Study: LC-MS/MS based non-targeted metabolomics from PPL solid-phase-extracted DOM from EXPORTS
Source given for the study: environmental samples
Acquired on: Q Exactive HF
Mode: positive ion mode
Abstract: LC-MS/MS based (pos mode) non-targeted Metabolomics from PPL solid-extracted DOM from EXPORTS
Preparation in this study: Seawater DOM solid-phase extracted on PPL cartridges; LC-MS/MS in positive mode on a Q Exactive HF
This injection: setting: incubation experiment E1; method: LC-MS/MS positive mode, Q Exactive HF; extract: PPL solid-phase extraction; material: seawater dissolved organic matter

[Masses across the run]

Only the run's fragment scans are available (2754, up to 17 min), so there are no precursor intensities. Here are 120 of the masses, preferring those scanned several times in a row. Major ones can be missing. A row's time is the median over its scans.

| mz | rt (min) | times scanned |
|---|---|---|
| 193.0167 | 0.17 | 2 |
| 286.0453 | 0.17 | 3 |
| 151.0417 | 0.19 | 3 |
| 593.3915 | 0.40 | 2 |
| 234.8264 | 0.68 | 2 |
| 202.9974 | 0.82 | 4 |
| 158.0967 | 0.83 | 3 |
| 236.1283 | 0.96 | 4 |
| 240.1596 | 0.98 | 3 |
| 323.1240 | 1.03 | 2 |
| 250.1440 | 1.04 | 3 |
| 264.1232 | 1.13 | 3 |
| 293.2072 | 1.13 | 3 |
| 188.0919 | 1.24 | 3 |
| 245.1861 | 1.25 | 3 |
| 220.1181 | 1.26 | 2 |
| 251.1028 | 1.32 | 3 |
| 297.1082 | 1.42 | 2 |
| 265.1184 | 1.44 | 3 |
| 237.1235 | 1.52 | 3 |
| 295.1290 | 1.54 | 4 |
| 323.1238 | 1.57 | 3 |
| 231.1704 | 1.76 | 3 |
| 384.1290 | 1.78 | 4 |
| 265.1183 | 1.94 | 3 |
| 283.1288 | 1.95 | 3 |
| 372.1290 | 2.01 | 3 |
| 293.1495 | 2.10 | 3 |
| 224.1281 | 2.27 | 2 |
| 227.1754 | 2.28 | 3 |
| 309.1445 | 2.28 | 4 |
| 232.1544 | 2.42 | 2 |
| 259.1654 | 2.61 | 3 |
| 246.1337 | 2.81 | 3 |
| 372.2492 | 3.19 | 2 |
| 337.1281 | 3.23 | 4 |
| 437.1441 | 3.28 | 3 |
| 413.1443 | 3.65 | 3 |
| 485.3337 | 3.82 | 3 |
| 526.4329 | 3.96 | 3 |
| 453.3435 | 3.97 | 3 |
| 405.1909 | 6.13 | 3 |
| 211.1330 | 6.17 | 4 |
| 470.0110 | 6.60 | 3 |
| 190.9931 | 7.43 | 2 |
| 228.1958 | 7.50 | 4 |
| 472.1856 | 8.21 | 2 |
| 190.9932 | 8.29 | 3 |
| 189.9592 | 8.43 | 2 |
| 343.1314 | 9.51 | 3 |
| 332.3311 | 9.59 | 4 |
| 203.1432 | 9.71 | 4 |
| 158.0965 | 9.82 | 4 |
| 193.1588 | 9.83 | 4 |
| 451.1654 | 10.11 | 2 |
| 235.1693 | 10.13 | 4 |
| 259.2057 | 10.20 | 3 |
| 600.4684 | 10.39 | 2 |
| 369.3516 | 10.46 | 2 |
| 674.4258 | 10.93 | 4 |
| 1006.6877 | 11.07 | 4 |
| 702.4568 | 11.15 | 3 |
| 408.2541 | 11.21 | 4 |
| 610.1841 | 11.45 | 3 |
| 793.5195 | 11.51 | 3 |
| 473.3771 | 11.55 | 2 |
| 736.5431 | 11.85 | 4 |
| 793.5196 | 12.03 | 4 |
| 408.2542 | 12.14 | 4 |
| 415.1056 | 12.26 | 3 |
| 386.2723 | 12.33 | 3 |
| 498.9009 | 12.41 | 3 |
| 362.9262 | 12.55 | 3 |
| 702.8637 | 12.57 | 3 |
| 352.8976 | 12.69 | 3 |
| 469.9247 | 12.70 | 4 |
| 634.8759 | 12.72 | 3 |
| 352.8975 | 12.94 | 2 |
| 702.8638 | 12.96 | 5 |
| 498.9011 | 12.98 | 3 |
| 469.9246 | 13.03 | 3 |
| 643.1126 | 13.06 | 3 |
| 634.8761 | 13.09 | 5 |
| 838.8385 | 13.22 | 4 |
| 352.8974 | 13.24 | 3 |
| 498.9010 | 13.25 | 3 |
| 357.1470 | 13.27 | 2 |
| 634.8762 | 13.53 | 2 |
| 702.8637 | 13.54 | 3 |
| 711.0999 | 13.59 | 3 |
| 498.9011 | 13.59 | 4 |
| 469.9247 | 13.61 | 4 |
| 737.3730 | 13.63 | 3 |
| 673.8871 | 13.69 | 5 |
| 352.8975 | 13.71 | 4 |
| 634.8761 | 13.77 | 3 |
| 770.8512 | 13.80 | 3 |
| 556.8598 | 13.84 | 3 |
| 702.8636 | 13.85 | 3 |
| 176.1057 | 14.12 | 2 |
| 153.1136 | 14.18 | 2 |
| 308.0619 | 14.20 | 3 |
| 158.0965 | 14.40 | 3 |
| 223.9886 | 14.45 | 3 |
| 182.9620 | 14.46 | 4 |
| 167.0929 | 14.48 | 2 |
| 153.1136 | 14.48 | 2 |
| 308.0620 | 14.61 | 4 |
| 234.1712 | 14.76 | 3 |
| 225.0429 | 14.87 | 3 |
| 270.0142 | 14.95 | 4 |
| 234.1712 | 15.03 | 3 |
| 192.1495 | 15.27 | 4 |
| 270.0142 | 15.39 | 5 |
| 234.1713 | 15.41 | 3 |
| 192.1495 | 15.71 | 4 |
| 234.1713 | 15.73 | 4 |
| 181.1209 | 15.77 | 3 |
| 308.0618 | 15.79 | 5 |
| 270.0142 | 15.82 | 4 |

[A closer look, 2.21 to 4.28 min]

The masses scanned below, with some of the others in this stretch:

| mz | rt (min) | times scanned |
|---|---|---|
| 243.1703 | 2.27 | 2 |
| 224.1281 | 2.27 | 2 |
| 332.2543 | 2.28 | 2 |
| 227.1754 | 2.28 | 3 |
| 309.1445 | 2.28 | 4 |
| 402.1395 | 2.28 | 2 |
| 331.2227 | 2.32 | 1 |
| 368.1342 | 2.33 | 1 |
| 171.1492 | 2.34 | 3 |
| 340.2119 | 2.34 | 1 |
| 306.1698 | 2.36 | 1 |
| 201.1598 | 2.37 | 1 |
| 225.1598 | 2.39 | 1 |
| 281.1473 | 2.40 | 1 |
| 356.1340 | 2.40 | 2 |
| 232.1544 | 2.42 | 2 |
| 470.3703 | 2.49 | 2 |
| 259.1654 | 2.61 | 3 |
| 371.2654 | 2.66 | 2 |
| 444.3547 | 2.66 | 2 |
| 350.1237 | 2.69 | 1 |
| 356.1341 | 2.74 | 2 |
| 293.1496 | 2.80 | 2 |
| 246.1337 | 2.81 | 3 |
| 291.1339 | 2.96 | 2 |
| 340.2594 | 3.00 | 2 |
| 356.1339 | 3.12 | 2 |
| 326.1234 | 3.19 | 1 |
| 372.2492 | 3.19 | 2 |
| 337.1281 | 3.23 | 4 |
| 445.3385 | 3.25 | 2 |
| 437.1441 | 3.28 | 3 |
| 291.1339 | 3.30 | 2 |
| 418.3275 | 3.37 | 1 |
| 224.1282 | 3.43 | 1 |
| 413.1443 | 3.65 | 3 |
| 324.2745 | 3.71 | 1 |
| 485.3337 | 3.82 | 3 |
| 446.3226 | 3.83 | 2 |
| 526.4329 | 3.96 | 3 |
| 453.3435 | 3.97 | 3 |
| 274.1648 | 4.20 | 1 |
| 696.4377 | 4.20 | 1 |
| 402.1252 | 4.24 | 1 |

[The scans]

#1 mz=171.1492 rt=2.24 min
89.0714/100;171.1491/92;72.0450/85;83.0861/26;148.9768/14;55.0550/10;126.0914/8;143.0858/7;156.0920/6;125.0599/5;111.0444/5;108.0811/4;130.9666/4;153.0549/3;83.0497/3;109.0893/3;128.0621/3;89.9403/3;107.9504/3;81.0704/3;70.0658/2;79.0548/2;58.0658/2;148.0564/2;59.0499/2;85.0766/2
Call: Fragment formulas: 89.0714 C3H9N2O+, 83.0861 C6H11+, 72.0450 C3H6NO+, 55.0550 C4H7+. Ion C9H19N2O+, likely [M+H]+ of C9H18N2O; structure open. Estimated probability 0.88.
Structure candidates for C9H18N2O [M+H]+, most likely first:
  3-Cyclohexyl-1,1-dimethylurea, CN(C)C(=O)NC1CCCCC1 (14%)
  not listed (86%)

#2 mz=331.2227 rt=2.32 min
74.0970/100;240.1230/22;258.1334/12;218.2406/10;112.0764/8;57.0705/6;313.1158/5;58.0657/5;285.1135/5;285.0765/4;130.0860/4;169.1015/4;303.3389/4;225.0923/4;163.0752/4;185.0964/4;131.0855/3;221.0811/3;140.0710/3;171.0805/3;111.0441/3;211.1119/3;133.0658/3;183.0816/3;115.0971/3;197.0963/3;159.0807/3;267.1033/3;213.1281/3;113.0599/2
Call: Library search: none. Ranked ion formulas (unconfirmed): C16H31N2O5+ 0.25. Small ions: 112.0764 C6H10NO+, 74.0970 C4H12N+, 58.0657 C3H8N+.

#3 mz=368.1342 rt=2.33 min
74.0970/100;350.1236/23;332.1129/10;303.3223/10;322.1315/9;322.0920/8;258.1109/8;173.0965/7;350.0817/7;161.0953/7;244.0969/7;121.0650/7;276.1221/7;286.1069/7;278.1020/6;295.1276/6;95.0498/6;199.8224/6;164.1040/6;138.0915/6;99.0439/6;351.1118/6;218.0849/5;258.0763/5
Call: Assigned ions: 350.1236 C17H20NO7+, 74.0970 C4H12N+. Tentative composition C17H22NO8+. Estimated probability 0.73.

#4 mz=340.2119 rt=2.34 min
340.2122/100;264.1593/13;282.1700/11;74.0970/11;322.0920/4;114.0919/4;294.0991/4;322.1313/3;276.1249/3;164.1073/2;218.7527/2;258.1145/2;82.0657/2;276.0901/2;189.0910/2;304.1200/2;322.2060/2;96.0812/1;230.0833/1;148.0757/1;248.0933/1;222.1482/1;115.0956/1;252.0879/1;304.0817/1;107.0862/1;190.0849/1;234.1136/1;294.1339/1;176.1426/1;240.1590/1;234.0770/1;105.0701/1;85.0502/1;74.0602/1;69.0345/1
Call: Tentative composition C18H30NO5+. Estimated probability 0.76.

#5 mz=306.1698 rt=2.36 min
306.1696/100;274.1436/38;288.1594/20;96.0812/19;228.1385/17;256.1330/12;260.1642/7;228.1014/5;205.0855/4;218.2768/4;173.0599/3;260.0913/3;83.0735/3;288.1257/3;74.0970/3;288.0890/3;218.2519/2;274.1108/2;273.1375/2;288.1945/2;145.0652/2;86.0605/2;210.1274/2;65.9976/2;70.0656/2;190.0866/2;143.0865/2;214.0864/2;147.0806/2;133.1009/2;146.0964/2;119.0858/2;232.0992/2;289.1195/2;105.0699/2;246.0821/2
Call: Ion C17H24NO4+, likely [M+H]+ of C17H23NO4; structure open. Estimated probability 0.86.

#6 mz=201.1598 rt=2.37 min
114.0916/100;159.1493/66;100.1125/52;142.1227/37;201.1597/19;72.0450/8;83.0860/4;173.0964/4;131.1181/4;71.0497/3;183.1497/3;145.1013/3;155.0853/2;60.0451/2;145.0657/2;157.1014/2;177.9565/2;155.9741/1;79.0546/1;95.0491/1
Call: Fragment formulas: 159.1493 C8H19N2O+, 142.1227 C8H16NO+, 114.0916 C6H12NO+, 100.1125 C6H14N+. [M+H]+ of C10H20N2O2; best candidate, uncertain: N,n'-diacetyl-1,6-diaminohexane, CC(=O)NCCCCCCNC(C)=O. Estimated probability 0.58. Likely class: Carboxylic acids and derivatives.
Structure candidates for C10H20N2O2 [M+H]+, most likely first:
  N,n'-diacetyl-1,6-diaminohexane, CC(=O)NCCCCCCNC(C)=O (58%)
  not listed (42%)

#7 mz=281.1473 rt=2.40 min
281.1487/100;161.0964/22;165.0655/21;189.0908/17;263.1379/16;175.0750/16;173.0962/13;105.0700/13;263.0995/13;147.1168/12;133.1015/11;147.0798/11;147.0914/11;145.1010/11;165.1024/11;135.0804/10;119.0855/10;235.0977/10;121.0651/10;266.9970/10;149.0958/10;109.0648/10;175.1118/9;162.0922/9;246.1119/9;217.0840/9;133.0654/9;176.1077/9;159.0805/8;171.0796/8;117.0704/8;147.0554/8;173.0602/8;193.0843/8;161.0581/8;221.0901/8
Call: Ion C12H22N2NaO4+, likely [M+Na]+ of C12H22N2O4; structure open. This ion alone may not settle the call. Estimated probability 0.83.

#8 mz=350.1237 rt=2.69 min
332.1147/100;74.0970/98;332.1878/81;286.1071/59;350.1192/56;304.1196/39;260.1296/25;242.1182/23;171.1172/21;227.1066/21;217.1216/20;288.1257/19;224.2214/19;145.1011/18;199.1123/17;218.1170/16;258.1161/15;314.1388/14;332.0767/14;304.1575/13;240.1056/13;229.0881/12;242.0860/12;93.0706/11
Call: Tentative composition C17H20NO7+. Estimated probability 0.86.

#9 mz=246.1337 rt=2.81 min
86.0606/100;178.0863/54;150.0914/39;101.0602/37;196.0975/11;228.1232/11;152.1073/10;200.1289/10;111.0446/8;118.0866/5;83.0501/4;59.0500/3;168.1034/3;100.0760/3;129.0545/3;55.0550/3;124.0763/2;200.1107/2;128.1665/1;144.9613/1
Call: Fragments: 178.0863 C10H12NO2+, 150.0914 C9H12NO+, 86.0606 C4H8NO+. Ion C11H20NO5+, likely [M+H]+ of C11H19NO5; structure open. Estimated probability 0.99. Likely class: Carboxylic acids and derivatives.
Structure candidates for C11H19NO5 [M+H]+, most likely first:
  6-[(4-methoxy-4-oxobutyl)amino]-6-oxohexanoic acid, COC(=O)CCCNC(=O)CCCCC(=O)O (17%)
  not listed (83%)

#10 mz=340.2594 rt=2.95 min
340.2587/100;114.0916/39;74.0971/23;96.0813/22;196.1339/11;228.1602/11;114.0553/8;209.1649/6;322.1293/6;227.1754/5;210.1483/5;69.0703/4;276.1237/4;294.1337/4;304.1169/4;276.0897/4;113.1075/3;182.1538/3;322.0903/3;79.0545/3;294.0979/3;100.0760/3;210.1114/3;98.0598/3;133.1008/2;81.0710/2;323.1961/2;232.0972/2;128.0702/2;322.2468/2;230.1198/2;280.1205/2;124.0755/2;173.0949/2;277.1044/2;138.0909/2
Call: Fragment formulas: 196.1339 C11H18NO2+, 114.0916 C6H12NO+, 96.0813 C6H10N+, 74.0971 C4H12N+. Tentative composition C18H34N3O3+. Estimated probability 0.79.
Structure candidates, most likely first:
  6-[6-(6-aminohexanoylamino)hexanoylamino]hexanoic acid, NCCCCCC(=O)NCCCCCC(=O)NCCCCCC(=O)O as [M+H-H2O]+ (18%)
  O=C1CCCCCNC(=O)CCCCCNC(=O)CCCCCN1 as [M+H]+ (16%)
  not listed (66%)

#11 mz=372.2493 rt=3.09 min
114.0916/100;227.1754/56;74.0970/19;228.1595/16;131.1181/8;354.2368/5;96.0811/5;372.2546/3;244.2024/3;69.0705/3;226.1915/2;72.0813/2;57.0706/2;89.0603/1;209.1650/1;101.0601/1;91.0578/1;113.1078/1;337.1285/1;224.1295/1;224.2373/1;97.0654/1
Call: Fragments: 227.1754 C12H23N2O2+, 114.0916 C6H12NO+, 74.0970 C4H12N+. Ion C18H34N3O5+, likely [M+H]+ of C18H33N3O5; structure open. Estimated probability 0.85.

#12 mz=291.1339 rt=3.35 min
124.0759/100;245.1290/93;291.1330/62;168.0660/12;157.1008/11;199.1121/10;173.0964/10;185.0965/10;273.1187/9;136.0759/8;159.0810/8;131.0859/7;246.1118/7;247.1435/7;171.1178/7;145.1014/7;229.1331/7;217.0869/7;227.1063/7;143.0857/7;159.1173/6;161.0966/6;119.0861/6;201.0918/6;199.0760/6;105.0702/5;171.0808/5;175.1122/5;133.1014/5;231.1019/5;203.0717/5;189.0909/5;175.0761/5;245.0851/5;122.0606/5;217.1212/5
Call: Ion C15H19N2O4+, likely [M+H]+ of C15H18N2O4; structure open. Estimated probability 0.75.

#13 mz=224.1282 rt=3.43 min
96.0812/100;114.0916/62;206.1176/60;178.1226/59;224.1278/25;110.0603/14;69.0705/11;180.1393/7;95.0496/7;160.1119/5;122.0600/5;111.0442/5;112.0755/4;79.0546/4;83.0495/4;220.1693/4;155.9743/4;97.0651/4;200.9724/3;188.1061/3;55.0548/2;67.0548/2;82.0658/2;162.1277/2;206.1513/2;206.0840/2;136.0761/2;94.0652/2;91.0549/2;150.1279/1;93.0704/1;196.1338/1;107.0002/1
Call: Ion formula C12H18NO3+; adduct and structure open. Estimated probability 1.00.

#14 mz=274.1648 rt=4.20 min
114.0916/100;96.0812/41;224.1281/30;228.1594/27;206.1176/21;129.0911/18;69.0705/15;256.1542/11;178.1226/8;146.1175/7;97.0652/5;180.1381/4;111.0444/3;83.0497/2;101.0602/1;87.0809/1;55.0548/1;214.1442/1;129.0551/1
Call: [M+H]+ of C13H23NO5; best candidate, uncertain: 6-[(6-methoxy-6-oxohexyl)amino]-6-oxohexanoic acid, COC(=O)CCCCCNC(=O)CCCCC(=O)O. Estimated probability 0.67. Likely class: Fatty Acyls.
Structure candidates for C13H23NO5 [M+H]+, most likely first:
  6-[(6-methoxy-6-oxohexyl)amino]-6-oxohexanoic acid, COC(=O)CCCCCNC(=O)CCCCC(=O)O (67%)
  not listed (33%)

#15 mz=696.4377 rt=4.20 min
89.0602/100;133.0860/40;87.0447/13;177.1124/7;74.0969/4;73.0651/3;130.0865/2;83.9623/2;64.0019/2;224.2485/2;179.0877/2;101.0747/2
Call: Fragment formulas: 133.0860 C6H13O3+, 89.0602 C4H9O2+, 87.0447 C4H7O2+. [M+NH4]+ of C30H62O16, probably HO-PEG15-OH, OCCOCCOCCOCCOCCOCCOCCOCCOCCOCCOCCOCCOCCOCCOCCO. Estimated probability 0.88. Likely class: Organooxygen compounds.
Structure candidates for C30H62O16 [M+NH4]+, most likely first:
  HO-PEG15-OH, OCCOCCOCCOCCOCCOCCOCCOCCOCCOCCOCCOCCOCCOCCOCCO (88%)
  not listed (12%)

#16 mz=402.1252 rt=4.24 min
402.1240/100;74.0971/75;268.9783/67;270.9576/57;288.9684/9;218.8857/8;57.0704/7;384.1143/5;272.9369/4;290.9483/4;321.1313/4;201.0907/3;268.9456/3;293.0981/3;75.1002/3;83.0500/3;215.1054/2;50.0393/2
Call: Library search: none. Formula: undetermined. Small ions: 74.0971 C4H12N+, 57.0704 C4H9+.

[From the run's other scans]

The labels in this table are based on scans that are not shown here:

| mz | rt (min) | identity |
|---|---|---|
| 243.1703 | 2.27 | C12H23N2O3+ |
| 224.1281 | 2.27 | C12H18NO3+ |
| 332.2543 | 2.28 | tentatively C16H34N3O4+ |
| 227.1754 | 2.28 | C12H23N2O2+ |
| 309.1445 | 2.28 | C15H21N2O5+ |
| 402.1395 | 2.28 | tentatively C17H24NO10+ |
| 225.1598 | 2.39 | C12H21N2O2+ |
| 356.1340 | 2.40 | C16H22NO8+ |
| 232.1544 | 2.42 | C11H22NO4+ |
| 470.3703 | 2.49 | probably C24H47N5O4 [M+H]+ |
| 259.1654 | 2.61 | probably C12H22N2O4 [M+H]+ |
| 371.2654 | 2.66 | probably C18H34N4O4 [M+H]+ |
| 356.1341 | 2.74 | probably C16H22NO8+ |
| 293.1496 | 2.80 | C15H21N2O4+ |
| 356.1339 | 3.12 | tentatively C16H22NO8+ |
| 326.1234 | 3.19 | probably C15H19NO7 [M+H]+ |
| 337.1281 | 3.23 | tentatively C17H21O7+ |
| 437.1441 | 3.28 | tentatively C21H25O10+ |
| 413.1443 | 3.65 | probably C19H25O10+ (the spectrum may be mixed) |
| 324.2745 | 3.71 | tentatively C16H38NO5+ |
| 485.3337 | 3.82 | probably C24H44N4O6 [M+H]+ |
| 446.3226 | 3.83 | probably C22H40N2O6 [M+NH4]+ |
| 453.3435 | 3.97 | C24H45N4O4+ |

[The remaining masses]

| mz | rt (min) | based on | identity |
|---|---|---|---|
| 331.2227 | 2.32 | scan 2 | unlabelled |
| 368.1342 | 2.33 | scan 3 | tentatively C17H22NO8+ |
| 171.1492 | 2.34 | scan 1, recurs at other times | probably C9H18N2O [M+H]+ (perhaps background, or a peak's tail) |
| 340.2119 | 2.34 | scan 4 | tentatively C18H30NO5+ |
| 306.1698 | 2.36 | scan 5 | probably C17H23NO4 [M+H]+ |
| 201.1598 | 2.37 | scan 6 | tentatively N,n'-diacetyl-1,6-diaminohexane, C10H20N2O2 [M+H]+ |
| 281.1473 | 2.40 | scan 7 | probably C12H22N2O4 [M+Na]+ |
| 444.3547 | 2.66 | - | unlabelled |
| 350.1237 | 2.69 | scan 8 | tentatively C17H20NO7+ |
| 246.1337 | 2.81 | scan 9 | probably C11H19NO5 [M+H]+ |
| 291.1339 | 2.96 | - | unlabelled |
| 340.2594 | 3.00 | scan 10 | tentatively C18H34N3O3+ |
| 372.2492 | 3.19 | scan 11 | probably C18H33N3O5 [M+H]+ |
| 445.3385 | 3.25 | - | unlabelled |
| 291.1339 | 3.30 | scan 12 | probably C15H18N2O4 [M+H]+ |
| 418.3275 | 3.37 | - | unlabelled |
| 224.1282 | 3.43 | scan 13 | C12H18NO3+ |
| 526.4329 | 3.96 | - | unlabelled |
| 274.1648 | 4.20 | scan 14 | tentatively 6-[(6-methoxy-6-oxohexyl)amino]-6-oxohexanoic acid, C13H23NO5 [M+H]+, usually a lab contaminant |
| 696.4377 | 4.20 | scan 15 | likely HO-PEG15-OH, C30H62O16 [M+NH4]+, usually a lab contaminant |
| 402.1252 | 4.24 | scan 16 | unlabelled |